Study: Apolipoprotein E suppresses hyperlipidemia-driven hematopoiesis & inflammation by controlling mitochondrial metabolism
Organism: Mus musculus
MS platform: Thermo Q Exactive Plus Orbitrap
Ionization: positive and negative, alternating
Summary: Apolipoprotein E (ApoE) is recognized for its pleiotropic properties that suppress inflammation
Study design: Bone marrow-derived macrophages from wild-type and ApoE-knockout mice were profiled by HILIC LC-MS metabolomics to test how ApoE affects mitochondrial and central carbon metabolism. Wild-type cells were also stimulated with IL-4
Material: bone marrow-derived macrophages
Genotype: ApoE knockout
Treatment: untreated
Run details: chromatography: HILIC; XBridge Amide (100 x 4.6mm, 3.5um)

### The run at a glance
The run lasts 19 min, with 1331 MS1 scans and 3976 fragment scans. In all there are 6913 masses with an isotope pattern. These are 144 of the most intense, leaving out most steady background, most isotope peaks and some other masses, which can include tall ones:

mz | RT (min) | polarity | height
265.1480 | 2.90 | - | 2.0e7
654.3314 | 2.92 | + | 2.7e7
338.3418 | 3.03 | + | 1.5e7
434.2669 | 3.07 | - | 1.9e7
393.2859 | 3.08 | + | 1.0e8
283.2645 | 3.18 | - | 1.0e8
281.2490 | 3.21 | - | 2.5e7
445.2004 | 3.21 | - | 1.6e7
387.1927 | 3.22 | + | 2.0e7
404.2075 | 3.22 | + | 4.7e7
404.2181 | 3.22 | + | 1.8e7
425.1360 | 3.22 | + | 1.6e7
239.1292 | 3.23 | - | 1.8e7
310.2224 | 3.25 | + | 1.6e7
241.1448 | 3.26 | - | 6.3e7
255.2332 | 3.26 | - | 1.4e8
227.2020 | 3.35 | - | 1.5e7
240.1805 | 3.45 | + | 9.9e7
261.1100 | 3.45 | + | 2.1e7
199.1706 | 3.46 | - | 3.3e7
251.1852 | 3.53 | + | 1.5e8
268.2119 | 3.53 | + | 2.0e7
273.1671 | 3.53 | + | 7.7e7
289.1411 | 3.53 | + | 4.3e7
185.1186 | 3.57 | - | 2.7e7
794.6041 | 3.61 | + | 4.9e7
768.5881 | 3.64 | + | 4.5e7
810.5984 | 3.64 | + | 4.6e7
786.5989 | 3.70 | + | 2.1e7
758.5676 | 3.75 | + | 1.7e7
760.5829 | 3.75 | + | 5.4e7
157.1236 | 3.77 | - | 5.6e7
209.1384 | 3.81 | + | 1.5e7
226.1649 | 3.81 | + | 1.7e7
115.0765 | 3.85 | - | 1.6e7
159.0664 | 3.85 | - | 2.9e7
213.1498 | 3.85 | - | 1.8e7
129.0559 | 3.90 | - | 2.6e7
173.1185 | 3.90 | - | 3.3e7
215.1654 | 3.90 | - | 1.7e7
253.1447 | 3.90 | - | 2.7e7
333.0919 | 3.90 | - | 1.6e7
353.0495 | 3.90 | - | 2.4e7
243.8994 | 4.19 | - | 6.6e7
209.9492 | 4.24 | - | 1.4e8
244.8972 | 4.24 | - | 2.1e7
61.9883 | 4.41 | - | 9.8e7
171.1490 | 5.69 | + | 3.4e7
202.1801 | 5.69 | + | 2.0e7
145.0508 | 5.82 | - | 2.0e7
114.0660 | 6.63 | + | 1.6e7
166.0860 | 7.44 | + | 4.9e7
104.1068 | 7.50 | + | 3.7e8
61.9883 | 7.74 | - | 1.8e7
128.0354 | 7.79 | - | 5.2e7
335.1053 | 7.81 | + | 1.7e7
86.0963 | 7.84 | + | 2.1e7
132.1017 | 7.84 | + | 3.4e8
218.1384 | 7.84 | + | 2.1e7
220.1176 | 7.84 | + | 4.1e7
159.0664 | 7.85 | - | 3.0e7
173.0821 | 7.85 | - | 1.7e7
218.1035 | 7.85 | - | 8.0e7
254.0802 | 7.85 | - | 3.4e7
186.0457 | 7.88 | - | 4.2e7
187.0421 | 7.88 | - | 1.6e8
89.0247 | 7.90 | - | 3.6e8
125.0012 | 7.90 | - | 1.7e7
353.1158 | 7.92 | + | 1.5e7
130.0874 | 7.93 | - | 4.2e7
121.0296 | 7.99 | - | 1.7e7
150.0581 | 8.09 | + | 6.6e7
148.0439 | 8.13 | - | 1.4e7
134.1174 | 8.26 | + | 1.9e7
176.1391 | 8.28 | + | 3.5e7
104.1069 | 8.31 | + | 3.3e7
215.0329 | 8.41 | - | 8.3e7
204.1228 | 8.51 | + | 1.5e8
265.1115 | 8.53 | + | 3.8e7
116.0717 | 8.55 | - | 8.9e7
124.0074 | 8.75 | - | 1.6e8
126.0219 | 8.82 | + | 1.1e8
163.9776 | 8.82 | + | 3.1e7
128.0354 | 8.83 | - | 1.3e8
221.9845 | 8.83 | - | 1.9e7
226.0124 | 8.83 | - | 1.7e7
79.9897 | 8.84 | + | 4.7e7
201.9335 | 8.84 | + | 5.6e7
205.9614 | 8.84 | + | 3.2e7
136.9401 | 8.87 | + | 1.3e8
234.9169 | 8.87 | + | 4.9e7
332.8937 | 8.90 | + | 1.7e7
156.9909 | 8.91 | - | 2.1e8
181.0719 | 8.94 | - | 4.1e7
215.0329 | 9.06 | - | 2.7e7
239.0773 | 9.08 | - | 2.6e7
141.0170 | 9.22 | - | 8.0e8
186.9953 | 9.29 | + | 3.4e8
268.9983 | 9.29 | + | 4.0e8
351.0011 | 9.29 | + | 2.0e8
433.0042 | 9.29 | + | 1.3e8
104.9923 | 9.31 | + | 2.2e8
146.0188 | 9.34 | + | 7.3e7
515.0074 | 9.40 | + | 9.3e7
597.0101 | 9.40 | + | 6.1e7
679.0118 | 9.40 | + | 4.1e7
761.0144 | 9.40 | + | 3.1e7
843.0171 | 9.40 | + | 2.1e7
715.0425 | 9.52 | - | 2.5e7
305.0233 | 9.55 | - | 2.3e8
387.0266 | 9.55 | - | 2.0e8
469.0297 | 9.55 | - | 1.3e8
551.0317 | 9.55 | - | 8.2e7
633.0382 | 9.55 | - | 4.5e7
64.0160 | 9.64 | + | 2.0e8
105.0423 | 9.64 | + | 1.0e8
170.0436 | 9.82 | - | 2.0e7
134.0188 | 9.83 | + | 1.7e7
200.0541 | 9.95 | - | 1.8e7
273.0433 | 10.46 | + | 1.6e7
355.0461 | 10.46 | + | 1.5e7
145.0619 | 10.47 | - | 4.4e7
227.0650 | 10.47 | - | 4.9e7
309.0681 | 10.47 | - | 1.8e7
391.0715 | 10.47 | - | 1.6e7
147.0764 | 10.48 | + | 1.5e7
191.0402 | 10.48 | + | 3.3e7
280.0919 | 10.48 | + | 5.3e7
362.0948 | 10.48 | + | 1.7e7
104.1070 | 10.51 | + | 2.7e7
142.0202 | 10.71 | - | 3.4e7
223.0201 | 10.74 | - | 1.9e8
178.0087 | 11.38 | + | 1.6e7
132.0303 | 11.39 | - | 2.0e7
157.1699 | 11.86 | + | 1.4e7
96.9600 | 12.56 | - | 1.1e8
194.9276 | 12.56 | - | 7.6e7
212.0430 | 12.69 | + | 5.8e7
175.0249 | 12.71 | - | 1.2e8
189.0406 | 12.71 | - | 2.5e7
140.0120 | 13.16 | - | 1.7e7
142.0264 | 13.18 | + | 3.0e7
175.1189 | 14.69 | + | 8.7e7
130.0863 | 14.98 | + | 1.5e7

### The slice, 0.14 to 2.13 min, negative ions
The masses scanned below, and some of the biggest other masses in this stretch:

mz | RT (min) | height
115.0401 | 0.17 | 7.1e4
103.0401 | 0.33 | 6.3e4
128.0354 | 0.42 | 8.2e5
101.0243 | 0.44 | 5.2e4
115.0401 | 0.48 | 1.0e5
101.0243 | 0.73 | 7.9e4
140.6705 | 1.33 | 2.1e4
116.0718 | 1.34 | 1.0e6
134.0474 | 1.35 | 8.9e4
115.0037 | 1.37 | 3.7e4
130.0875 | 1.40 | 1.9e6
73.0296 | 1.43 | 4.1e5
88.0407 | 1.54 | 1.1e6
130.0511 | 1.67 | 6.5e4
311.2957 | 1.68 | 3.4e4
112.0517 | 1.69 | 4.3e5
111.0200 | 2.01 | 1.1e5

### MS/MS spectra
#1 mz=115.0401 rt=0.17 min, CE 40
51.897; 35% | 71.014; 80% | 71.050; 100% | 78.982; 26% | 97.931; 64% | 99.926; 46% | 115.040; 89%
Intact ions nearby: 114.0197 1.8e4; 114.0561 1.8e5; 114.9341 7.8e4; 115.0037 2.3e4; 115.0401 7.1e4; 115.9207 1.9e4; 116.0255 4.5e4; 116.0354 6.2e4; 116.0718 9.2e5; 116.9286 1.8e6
Likely formula C5H8O3 ([M-H]-, ion C5H7O3-).
Peak formulas, by exact mass: 115.040: C5H7O3- (precursor); 71.050: C4H7O- (loss of CO2); 71.014: C3H3O2- (loss of C2H4O)

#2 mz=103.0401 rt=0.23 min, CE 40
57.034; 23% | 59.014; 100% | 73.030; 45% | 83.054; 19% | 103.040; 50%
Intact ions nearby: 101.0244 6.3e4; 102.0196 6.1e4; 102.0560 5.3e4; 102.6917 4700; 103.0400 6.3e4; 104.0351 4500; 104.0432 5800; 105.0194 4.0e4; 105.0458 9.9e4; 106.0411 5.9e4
The ion is C4H7O3-. Class: Organooxygen compounds.
Peak formulas, by exact mass: 103.040: C4H7O3- (precursor); 73.030: C3H5O2- (loss of CH2O); 59.014: C2H3O2- (loss of C2H4O); 57.034: C3H5O- (loss of CH2O2)

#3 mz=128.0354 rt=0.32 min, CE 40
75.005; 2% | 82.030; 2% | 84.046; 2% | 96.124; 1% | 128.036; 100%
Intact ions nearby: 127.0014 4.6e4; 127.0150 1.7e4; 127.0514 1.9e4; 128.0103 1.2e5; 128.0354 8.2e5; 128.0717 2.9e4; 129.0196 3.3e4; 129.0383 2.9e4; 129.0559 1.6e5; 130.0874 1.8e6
The ion is C5H6NO3-.
Peak formulas, by exact mass: 128.036: C5H6NO3- (precursor); 84.046: C4H6NO- (loss of CO2); 82.030: C4H4NO- (loss of CH2O2)

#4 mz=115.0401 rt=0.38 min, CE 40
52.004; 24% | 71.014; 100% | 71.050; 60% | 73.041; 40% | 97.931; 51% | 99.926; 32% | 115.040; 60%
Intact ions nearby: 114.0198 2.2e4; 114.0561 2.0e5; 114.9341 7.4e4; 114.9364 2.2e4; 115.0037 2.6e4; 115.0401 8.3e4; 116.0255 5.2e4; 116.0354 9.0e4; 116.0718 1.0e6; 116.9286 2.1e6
Likely formula C5H8O3 ([M-H]-, ion C5H7O3-).
Possible structures for C5H8O3 [M-H]- (probability): 32% Levulinic acid, CC(=O)CCC(=O)O; 3% 2-Oxopentanoic acid, CCCC(=O)C(=O)O; 65% not listed
Peak formulas, by exact mass: 115.040: C5H7O3- (precursor); 71.050: C4H7O- (loss of CO2); 71.014: C3H3O2- (loss of C2H4O)

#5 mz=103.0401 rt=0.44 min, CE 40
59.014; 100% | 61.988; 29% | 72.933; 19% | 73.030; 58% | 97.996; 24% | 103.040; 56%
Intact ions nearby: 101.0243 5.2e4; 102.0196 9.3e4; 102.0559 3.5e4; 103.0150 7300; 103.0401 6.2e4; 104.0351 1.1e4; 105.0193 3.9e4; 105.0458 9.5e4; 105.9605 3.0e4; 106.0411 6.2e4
The ion is C4H7O3-.
Peak formulas, by exact mass: 103.040: C4H7O3- (precursor); 73.030: C3H5O2- (loss of CH2O); 59.014: C2H3O2- (loss of C2H4O)

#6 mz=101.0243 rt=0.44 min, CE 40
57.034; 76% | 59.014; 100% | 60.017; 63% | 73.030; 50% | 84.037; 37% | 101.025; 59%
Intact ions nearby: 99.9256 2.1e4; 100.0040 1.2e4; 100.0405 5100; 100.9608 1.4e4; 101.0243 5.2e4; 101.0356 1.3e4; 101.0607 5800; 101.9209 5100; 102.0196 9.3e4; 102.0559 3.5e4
The ion is C4H5O3-.
Peak formulas, by exact mass: 101.025: C4H5O3- (precursor); 73.030: C3H5O2- (loss of CO); 59.014: C2H3O2- (loss of C2H2O); 57.034: C3H5O- (loss of CO2)

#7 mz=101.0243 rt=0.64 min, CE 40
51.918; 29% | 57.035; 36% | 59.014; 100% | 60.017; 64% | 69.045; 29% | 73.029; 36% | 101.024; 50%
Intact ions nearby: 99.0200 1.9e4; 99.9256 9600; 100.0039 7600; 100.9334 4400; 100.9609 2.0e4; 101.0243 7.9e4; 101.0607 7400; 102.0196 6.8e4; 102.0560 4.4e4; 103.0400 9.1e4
The ion is C4H5O3-.
Peak formulas, by exact mass: 101.024: C4H5O3- (precursor); 73.029: C3H5O2- (loss of CO); 59.014: C2H3O2- (loss of C2H2O); 57.035: C3H5O- (loss of CO2)

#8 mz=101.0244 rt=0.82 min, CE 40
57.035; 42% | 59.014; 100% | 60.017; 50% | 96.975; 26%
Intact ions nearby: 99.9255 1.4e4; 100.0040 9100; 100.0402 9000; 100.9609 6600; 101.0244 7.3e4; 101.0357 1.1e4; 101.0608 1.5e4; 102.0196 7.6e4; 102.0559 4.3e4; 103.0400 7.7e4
The ion is C4H5O3-.
Peak formulas, by exact mass: 59.014: C2H3O2- (loss of C2H2O); 57.035: C3H5O- (loss of CO2)

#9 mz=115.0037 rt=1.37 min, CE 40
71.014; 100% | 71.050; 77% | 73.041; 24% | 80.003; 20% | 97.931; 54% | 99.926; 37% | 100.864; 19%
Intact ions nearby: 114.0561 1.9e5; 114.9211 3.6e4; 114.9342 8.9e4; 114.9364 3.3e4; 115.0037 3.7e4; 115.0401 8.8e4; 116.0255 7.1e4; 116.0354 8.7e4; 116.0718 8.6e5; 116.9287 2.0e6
Best ion formula, uncertain: C4H3O4-. This spectrum alone may not be enough to confirm it. The spectrum may be mixed.

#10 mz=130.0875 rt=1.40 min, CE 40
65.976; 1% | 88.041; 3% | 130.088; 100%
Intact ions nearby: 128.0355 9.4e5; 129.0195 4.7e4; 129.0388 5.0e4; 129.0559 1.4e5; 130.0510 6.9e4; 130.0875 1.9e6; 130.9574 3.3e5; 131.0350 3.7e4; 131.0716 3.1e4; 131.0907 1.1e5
The ion is C6H12NO2-. A better scan would help confirm this.
Peak formulas, by exact mass: 130.088: C6H12NO2- (precursor); 88.041: C3H6NO2- (loss of C3H6)

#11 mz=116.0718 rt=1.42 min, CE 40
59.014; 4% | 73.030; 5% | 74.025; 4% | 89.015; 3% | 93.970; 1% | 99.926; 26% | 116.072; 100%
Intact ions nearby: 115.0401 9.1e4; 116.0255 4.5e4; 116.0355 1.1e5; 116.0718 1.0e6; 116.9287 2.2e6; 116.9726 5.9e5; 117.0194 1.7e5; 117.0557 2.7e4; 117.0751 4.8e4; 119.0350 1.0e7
The ion is C5H10NO2-.

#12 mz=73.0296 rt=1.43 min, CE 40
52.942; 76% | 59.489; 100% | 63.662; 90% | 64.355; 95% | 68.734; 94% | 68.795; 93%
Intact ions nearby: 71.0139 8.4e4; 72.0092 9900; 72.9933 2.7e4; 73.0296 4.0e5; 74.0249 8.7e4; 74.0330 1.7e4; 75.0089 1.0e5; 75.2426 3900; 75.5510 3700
The ion is C3H5O2-. A better scan would help confirm this. Much of the strong signal is not assigned to this ion.

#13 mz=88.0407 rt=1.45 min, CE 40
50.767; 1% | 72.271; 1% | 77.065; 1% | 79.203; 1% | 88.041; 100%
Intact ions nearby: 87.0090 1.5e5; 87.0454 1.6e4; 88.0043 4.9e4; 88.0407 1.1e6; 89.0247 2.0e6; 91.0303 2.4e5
Best ion formula, uncertain: C3H6NO2-. May be an in-source fragment.

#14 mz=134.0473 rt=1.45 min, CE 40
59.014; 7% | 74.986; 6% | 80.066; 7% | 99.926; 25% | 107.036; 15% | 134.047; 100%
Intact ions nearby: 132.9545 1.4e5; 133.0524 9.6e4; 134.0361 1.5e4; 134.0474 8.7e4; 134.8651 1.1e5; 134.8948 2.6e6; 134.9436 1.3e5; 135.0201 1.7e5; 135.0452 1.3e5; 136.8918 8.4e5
The ion is C5H4N5-.

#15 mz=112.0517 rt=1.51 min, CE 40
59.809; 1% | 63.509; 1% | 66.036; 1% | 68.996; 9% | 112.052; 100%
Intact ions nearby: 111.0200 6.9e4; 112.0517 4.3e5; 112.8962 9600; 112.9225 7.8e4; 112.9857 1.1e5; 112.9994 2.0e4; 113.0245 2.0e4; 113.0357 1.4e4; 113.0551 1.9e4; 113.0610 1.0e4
Best ion formula, uncertain: C4H6N3O-. A better scan would help confirm this.

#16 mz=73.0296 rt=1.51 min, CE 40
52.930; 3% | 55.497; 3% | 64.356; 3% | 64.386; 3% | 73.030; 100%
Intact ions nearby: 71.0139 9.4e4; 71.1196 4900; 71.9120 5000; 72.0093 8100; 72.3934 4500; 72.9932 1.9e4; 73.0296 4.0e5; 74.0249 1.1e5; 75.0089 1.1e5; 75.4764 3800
The ion is C3H5O2-. A better scan would help confirm this.

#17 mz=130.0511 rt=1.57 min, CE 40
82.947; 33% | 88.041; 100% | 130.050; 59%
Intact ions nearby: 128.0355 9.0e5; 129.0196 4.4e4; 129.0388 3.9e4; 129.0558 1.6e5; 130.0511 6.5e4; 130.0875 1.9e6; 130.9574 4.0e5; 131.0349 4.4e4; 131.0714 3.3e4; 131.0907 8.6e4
The ion is C5H8NO3-. A better scan would help confirm this. The spectrum may be mixed.
Peak formulas, by exact mass: 130.050: C5H8NO3- (precursor); 88.041: C3H6NO2- (loss of C2H2O)

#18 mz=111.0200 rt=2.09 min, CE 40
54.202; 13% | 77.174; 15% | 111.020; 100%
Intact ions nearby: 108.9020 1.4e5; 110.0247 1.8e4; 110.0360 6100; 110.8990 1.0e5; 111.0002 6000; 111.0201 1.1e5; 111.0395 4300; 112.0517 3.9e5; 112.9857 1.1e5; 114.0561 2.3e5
The ion is C4H3N2O2-. A better scan would help confirm this. The spectrum may be mixed.

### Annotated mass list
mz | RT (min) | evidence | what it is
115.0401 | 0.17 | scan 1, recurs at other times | probably C5H8O3 [M-H]- (perhaps background, or a peak's tail)
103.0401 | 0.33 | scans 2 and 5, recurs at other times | C4H7O3- (perhaps background, or a peak's tail)
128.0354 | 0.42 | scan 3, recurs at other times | C5H6NO3- (perhaps background, or a peak's tail)
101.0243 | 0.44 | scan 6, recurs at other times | C4H5O3- (perhaps background, or a peak's tail)
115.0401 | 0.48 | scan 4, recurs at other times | probably C5H8O3 [M-H]- (perhaps background, or a peak's tail)
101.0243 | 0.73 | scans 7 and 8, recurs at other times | C4H5O3- (perhaps background, or a peak's tail)
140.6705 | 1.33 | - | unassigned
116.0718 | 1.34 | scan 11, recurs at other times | probably C5H10NO2- (perhaps background, or a peak's tail)
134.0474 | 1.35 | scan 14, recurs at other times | probably C5H4N5- (perhaps background, or a peak's tail)
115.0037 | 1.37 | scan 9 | tentatively C4H3O4- (the spectrum may be mixed)
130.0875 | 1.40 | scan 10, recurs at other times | probably C6H12NO2- (perhaps background, or a peak's tail)
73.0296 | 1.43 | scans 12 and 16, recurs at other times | probably C3H5O2- (the spectrum may be mixed) (perhaps background, or a peak's tail)
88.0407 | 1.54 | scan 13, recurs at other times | tentatively C3H6NO2- (perhaps background, or a peak's tail)
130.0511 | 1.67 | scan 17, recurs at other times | probably C5H8NO3- (the spectrum may be mixed) (perhaps background, or a peak's tail)
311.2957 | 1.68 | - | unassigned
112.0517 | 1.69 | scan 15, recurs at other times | tentatively C4H6N3O- (perhaps background, or a peak's tail)
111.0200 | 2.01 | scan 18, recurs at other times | probably C4H3N2O2- (the spectrum may be mixed) (perhaps background, or a peak's tail)